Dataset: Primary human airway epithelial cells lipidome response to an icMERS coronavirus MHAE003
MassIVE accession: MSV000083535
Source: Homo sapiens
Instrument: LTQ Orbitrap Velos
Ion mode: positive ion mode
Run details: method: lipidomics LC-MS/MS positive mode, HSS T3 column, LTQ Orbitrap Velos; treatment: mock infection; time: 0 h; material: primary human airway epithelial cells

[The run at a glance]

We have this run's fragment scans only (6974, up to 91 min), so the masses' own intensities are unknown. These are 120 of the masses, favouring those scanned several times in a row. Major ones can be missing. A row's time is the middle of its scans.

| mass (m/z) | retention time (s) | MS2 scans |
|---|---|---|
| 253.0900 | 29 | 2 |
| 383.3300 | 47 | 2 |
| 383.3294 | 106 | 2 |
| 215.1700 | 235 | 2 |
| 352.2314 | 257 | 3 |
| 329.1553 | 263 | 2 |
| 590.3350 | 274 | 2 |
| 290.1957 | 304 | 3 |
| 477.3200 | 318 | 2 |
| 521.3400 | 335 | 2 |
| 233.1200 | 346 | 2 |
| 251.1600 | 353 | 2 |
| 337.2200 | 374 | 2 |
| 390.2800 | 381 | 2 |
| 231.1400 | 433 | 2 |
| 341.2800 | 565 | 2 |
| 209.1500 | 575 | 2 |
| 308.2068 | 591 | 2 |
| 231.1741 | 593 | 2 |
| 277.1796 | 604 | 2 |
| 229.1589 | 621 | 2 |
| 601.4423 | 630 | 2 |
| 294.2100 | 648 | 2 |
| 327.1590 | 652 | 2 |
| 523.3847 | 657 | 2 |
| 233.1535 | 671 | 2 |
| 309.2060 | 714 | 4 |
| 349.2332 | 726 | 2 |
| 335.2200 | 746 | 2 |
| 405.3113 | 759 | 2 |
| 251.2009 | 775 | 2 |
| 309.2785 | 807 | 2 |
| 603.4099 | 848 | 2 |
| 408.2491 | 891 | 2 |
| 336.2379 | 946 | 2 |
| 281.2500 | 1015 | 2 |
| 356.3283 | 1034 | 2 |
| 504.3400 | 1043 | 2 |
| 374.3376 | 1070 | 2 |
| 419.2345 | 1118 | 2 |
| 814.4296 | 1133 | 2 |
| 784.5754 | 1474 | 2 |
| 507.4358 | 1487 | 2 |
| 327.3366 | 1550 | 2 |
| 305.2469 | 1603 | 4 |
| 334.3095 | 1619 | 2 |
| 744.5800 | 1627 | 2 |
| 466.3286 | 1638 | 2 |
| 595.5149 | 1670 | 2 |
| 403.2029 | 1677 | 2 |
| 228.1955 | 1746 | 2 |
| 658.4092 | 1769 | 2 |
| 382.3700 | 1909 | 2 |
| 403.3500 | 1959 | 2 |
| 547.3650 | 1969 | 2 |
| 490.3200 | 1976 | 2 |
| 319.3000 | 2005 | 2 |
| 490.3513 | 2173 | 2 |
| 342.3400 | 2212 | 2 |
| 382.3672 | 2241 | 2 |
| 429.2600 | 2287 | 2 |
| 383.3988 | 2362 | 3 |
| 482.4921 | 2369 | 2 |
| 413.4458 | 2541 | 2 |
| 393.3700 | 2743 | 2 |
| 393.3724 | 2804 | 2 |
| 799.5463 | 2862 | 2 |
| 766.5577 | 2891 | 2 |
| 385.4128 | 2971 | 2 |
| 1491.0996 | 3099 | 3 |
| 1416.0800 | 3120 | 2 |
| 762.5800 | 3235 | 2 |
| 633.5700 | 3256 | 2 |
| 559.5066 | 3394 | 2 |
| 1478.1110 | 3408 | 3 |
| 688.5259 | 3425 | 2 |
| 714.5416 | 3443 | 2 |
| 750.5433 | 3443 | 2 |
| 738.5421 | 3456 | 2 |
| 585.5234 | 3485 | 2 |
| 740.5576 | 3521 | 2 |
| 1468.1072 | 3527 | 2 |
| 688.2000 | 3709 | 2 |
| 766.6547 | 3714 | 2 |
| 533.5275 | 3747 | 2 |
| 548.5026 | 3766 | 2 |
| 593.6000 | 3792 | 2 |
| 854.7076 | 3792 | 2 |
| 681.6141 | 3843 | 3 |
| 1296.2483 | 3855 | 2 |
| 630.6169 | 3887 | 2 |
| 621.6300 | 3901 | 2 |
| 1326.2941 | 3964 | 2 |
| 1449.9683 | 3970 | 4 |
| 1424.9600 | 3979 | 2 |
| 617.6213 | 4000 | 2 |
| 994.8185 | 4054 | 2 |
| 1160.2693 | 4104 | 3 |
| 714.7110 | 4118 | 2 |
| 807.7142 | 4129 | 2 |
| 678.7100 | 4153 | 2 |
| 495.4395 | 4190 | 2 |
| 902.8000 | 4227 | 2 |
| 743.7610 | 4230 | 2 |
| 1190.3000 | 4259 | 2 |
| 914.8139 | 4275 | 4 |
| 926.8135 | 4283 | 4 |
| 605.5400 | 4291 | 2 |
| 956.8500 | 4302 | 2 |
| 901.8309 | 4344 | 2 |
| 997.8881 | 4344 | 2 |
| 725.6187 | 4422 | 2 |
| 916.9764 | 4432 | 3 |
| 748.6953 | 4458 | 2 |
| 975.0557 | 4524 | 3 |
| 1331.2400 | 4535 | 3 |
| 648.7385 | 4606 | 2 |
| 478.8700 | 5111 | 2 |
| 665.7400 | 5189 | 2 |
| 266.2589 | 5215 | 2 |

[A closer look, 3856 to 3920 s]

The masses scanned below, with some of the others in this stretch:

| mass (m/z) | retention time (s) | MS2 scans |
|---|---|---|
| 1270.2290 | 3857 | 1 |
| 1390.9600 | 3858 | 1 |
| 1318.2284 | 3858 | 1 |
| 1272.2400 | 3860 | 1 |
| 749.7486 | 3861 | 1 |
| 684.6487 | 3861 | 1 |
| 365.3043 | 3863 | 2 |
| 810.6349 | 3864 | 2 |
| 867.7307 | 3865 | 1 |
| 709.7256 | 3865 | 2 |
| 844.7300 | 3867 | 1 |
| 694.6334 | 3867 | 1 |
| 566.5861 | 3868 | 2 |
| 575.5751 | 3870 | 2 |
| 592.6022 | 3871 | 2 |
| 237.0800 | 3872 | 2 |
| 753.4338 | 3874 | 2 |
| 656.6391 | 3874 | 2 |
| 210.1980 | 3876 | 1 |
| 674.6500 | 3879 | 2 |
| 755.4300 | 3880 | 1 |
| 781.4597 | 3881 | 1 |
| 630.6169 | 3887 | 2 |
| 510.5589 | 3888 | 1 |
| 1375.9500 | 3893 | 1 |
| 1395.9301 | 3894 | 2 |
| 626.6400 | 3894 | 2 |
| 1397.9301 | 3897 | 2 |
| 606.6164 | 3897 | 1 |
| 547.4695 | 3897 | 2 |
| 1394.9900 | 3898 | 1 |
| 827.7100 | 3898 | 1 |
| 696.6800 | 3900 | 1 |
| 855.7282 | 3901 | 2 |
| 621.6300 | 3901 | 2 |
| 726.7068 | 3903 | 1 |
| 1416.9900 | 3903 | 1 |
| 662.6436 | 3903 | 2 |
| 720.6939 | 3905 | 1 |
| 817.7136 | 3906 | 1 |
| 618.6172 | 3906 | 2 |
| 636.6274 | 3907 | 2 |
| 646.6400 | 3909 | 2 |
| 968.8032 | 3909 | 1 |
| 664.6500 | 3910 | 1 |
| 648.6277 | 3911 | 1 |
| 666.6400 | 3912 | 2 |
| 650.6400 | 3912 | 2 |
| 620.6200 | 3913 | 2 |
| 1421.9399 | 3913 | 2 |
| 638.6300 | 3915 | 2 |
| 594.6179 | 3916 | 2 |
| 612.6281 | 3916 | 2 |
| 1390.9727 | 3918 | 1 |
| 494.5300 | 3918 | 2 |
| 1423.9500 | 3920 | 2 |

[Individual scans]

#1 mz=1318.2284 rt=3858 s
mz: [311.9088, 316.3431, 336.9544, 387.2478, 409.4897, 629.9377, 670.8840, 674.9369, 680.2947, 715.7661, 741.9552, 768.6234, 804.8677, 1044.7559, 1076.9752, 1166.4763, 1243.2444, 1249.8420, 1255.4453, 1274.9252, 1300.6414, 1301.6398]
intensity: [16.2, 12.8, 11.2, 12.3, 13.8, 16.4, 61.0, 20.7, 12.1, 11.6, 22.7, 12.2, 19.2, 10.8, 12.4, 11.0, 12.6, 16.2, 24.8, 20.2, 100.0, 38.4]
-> Tentative composition C84H162N2NaO6+. This ion alone may not settle the call. Much of the strong signal is not assigned to this ion.

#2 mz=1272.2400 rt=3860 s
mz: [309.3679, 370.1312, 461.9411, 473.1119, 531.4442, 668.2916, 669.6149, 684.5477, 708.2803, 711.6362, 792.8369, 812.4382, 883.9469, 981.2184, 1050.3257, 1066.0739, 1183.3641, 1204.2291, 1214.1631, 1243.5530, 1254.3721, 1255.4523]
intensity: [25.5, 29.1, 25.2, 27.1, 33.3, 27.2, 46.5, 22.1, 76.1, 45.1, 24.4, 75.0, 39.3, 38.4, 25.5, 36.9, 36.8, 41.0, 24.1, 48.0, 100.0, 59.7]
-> Tentative composition C82H163N2O6+. This ion alone may not settle the call. Much of the strong signal is not assigned to this ion.

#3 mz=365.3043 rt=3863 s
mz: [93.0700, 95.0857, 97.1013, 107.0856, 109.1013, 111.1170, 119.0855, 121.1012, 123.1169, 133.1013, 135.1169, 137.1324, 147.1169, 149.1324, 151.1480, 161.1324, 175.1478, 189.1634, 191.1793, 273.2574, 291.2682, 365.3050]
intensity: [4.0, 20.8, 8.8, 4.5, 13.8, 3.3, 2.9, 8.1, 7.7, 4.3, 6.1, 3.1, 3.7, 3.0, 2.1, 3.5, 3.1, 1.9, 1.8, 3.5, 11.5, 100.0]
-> Tentatively the lipid MG 20:2 (C23H42O4, [M+H-H2O]+). Estimated probability 0.50.
Annotated peaks: 93.0700 C7H9+; 95.0857 C7H11+; 97.1013 C7H13+; 107.0856 C8H11+; 109.1013 C8H13+; 111.1170 C8H15+; 119.0855 C9H11+; 121.1012 C9H13+; 123.1169 C9H15+; 133.1013 C10H13+; 135.1169 C10H15+; 137.1324 C10H17+; 147.1169 C11H15+; 149.1324 C11H17+; 151.1480 C11H19+; 161.1324 C12H17+; 175.1478 C13H19+; 189.1634 C14H21+; 191.1793 C14H23+; 273.2574 C20H33+; 291.2682 C20H35O+; 365.3050 C23H41O3+ (precursor)

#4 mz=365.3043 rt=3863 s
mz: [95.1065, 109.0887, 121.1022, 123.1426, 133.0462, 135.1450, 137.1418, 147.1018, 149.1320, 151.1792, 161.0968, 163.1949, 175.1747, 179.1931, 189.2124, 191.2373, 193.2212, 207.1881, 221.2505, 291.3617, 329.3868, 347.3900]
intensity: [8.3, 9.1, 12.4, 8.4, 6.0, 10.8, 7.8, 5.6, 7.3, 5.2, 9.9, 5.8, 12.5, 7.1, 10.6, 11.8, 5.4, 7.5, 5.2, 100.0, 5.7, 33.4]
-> The ion is C23H41O3+. This scan alone may not settle the call.

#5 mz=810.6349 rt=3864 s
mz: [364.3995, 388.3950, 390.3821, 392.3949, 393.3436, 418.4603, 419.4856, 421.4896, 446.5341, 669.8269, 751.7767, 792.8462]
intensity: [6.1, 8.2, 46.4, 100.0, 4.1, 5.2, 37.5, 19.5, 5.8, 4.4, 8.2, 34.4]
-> Tentative composition C47H89NO7P+. Much of the strong signal is not assigned to this ion.

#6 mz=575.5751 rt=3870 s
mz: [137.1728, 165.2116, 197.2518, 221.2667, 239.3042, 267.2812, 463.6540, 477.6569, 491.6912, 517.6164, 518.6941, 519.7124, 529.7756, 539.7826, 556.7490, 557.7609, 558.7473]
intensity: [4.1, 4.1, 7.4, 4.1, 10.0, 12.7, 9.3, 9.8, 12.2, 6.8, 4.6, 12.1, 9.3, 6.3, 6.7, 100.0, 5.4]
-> Reads as inorganic or metal-containing ion. Estimated probability 0.65.

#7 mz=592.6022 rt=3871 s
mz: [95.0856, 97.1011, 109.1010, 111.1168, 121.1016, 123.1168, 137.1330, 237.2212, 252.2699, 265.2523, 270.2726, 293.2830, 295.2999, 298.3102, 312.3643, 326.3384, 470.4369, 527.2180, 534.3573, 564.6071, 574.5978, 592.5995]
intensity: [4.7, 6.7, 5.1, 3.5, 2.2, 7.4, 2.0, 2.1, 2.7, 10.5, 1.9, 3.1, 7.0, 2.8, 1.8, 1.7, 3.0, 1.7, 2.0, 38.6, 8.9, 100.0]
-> C39H78NO2+; most likely C39H77NO2 as [M+H]+. No structure assigned. Estimated probability 0.72.
Annotated peaks: 95.0856 C7H11+; 97.1011 C7H13+; 109.1010 C8H13+; 111.1168 C8H15+; 121.1016 C9H13+; 123.1168 C9H15+; 137.1330 C10H17+; 237.2212 C16H29O+; 252.2699 C17H34N+; 265.2523 C18H33O+; 293.2830 C20H37O+; 295.2999 C20H39O+; 298.3102 C19H40NO+; 312.3643 C21H46N+; 564.6071 C38H78NO+; 592.5995 C39H78NO2+ (precursor)

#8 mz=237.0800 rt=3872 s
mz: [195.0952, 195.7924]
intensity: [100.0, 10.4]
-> Tentative composition C10H13N4OS+. Much of the strong signal is not assigned to this ion.

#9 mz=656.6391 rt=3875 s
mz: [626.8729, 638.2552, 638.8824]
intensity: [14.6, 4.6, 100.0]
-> Reads as inorganic or metal-containing ion. Estimated probability 0.65.

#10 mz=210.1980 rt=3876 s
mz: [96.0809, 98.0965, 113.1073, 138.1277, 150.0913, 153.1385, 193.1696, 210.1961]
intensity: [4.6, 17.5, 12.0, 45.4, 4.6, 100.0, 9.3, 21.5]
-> Low-mass fragments fit 153.1385 C9H17N2+, 138.1277 C9H16N+, 113.1073 C6H13N2+, 98.0965 C6H12N+. No confident formula. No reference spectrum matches.

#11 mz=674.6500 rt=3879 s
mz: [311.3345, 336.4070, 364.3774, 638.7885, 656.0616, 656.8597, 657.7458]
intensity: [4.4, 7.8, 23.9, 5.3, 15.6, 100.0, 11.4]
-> Reads as inorganic or metal-containing ion. Estimated probability 0.65.

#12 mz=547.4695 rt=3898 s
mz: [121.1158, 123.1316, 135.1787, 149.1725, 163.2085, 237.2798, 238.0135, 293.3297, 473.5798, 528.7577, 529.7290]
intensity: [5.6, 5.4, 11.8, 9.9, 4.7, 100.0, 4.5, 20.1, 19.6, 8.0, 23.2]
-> The ion is C35H63O4+. This scan alone may not settle the call.

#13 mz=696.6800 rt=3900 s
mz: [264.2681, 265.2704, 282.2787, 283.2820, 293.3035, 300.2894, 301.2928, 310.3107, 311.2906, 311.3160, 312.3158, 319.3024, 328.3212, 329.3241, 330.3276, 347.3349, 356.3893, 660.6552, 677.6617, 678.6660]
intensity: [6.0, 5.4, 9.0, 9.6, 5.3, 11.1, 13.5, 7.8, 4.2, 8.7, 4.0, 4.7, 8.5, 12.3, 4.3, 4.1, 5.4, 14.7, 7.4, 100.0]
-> Tentative composition C44H90NO4+. This scan alone may not settle the call.

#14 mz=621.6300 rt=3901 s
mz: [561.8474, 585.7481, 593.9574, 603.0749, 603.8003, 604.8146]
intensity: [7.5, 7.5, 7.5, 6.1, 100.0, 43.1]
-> Reads as inorganic or metal-containing ion. Estimated probability 0.65.

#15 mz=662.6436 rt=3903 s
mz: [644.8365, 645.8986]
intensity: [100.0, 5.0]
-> The ion is C43H84NO3+. This scan alone may not settle the call. Much of the strong signal is not assigned to this ion.

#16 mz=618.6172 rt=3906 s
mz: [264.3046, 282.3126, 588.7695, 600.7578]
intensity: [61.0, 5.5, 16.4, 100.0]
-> The ion is C41H80NO2+. This scan alone may not settle the call. Much of the strong signal is not assigned to this ion.

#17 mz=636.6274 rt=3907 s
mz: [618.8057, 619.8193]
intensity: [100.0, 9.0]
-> Tentative composition C41H82NO3+. This scan alone may not settle the call.

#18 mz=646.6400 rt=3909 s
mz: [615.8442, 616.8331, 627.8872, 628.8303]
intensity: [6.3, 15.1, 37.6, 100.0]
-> Reads as inorganic or metal-containing ion. Estimated probability 0.80.

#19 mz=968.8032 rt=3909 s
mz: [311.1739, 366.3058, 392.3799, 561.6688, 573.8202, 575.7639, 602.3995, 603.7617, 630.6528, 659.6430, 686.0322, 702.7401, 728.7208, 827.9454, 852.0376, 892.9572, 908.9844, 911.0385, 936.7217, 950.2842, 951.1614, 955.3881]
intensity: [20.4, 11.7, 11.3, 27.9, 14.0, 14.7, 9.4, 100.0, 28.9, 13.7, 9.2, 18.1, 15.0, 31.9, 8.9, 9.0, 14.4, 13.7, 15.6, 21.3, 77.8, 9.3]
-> Tentative composition C57H111NO8P+. This scan alone may not settle the call.

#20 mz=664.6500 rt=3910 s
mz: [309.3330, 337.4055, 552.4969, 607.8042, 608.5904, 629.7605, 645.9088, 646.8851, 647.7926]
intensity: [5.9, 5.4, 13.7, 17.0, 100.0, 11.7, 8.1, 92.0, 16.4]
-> Reads as inorganic or metal-containing ion. Estimated probability 0.80.

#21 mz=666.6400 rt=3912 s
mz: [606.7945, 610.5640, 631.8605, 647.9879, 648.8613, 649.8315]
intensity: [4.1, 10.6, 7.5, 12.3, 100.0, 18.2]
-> Reads as inorganic or metal-containing ion. Estimated probability 0.65.

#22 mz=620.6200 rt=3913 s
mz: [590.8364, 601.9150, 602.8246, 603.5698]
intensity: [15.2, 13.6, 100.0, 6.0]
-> Reads as inorganic or metal-containing ion. Estimated probability 0.65.

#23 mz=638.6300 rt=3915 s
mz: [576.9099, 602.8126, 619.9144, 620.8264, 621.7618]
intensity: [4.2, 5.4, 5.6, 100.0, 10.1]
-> Reads as inorganic or metal-containing ion. Estimated probability 0.65.

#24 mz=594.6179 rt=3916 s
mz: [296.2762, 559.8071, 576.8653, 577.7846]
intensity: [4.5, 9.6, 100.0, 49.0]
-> The ion is C39H80NO2+. This scan alone may not settle the call.

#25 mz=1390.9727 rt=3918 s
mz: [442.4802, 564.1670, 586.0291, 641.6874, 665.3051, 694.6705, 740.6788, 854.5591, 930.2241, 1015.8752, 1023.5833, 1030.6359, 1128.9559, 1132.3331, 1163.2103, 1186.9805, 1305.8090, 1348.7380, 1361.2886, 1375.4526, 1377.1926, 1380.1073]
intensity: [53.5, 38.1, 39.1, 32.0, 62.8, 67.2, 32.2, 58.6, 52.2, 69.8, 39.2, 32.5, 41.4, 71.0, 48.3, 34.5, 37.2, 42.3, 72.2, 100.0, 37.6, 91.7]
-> Tentative composition C75H142NO17P2+. This ion alone may not settle the call. Much of the strong signal is not assigned to this ion.

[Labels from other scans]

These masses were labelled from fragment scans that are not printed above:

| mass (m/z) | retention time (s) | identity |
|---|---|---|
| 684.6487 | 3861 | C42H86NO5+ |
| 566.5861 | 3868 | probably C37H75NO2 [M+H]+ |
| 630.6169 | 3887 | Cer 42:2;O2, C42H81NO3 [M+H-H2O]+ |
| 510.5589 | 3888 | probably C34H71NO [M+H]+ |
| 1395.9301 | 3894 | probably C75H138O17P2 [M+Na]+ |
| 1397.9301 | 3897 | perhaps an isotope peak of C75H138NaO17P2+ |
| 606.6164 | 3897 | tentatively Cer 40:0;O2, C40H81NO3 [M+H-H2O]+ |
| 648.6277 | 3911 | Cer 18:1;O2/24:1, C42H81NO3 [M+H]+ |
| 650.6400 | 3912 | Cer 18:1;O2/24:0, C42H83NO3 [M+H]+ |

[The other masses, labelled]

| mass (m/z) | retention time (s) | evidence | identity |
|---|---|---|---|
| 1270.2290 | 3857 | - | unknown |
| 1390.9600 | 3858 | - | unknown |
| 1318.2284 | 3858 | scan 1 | tentatively C84H162N2NaO6+ (the spectrum may be mixed) |
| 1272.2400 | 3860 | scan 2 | tentatively C82H163N2O6+ (the spectrum may be mixed) |
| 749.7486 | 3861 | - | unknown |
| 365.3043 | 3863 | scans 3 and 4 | tentatively MG 20:2, C23H42O4 [M+H-H2O]+ |
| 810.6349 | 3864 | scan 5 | tentatively C47H89NO7P+ (the spectrum may be mixed) |
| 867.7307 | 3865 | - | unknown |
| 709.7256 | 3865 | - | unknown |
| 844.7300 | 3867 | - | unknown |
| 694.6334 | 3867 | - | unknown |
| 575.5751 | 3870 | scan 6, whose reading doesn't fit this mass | unknown |
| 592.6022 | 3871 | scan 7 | probably C39H77NO2 [M+H]+ |
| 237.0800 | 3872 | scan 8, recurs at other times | tentatively C10H13N4OS+ (the spectrum may be mixed) (perhaps background, or a peak's tail) |
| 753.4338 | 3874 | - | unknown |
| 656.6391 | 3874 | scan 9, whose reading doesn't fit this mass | unknown |
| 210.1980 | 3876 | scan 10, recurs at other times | unknown (perhaps background, or a peak's tail) |
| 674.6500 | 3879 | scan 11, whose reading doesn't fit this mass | unknown |
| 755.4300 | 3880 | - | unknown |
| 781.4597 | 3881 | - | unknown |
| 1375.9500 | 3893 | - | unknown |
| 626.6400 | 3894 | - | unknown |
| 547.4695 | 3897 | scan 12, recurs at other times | probably C35H63O4+ (perhaps background, or a peak's tail) |
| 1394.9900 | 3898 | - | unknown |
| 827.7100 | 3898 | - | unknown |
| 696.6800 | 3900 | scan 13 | tentatively C44H90NO4+ |
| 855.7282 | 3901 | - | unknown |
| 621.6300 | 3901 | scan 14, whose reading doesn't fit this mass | unknown |
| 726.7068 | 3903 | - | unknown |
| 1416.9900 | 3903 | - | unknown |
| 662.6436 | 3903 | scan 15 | probably C43H84NO3+ (the spectrum may be mixed) |
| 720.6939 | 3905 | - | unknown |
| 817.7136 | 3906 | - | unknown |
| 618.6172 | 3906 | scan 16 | probably C41H80NO2+ (the spectrum may be mixed) |
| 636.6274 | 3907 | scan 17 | tentatively C41H82NO3+ |
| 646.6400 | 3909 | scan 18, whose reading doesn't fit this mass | unknown |
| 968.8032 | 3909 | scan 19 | tentatively C57H111NO8P+ |
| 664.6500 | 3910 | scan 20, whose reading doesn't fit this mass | unknown |
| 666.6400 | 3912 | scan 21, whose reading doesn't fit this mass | unknown |
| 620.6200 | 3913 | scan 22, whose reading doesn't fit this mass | unknown |
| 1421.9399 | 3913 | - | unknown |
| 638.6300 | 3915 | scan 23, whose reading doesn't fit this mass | unknown |
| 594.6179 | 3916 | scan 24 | probably C39H80NO2+ |
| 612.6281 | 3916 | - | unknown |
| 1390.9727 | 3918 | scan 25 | tentatively C75H142NO17P2+ (the spectrum may be mixed) |
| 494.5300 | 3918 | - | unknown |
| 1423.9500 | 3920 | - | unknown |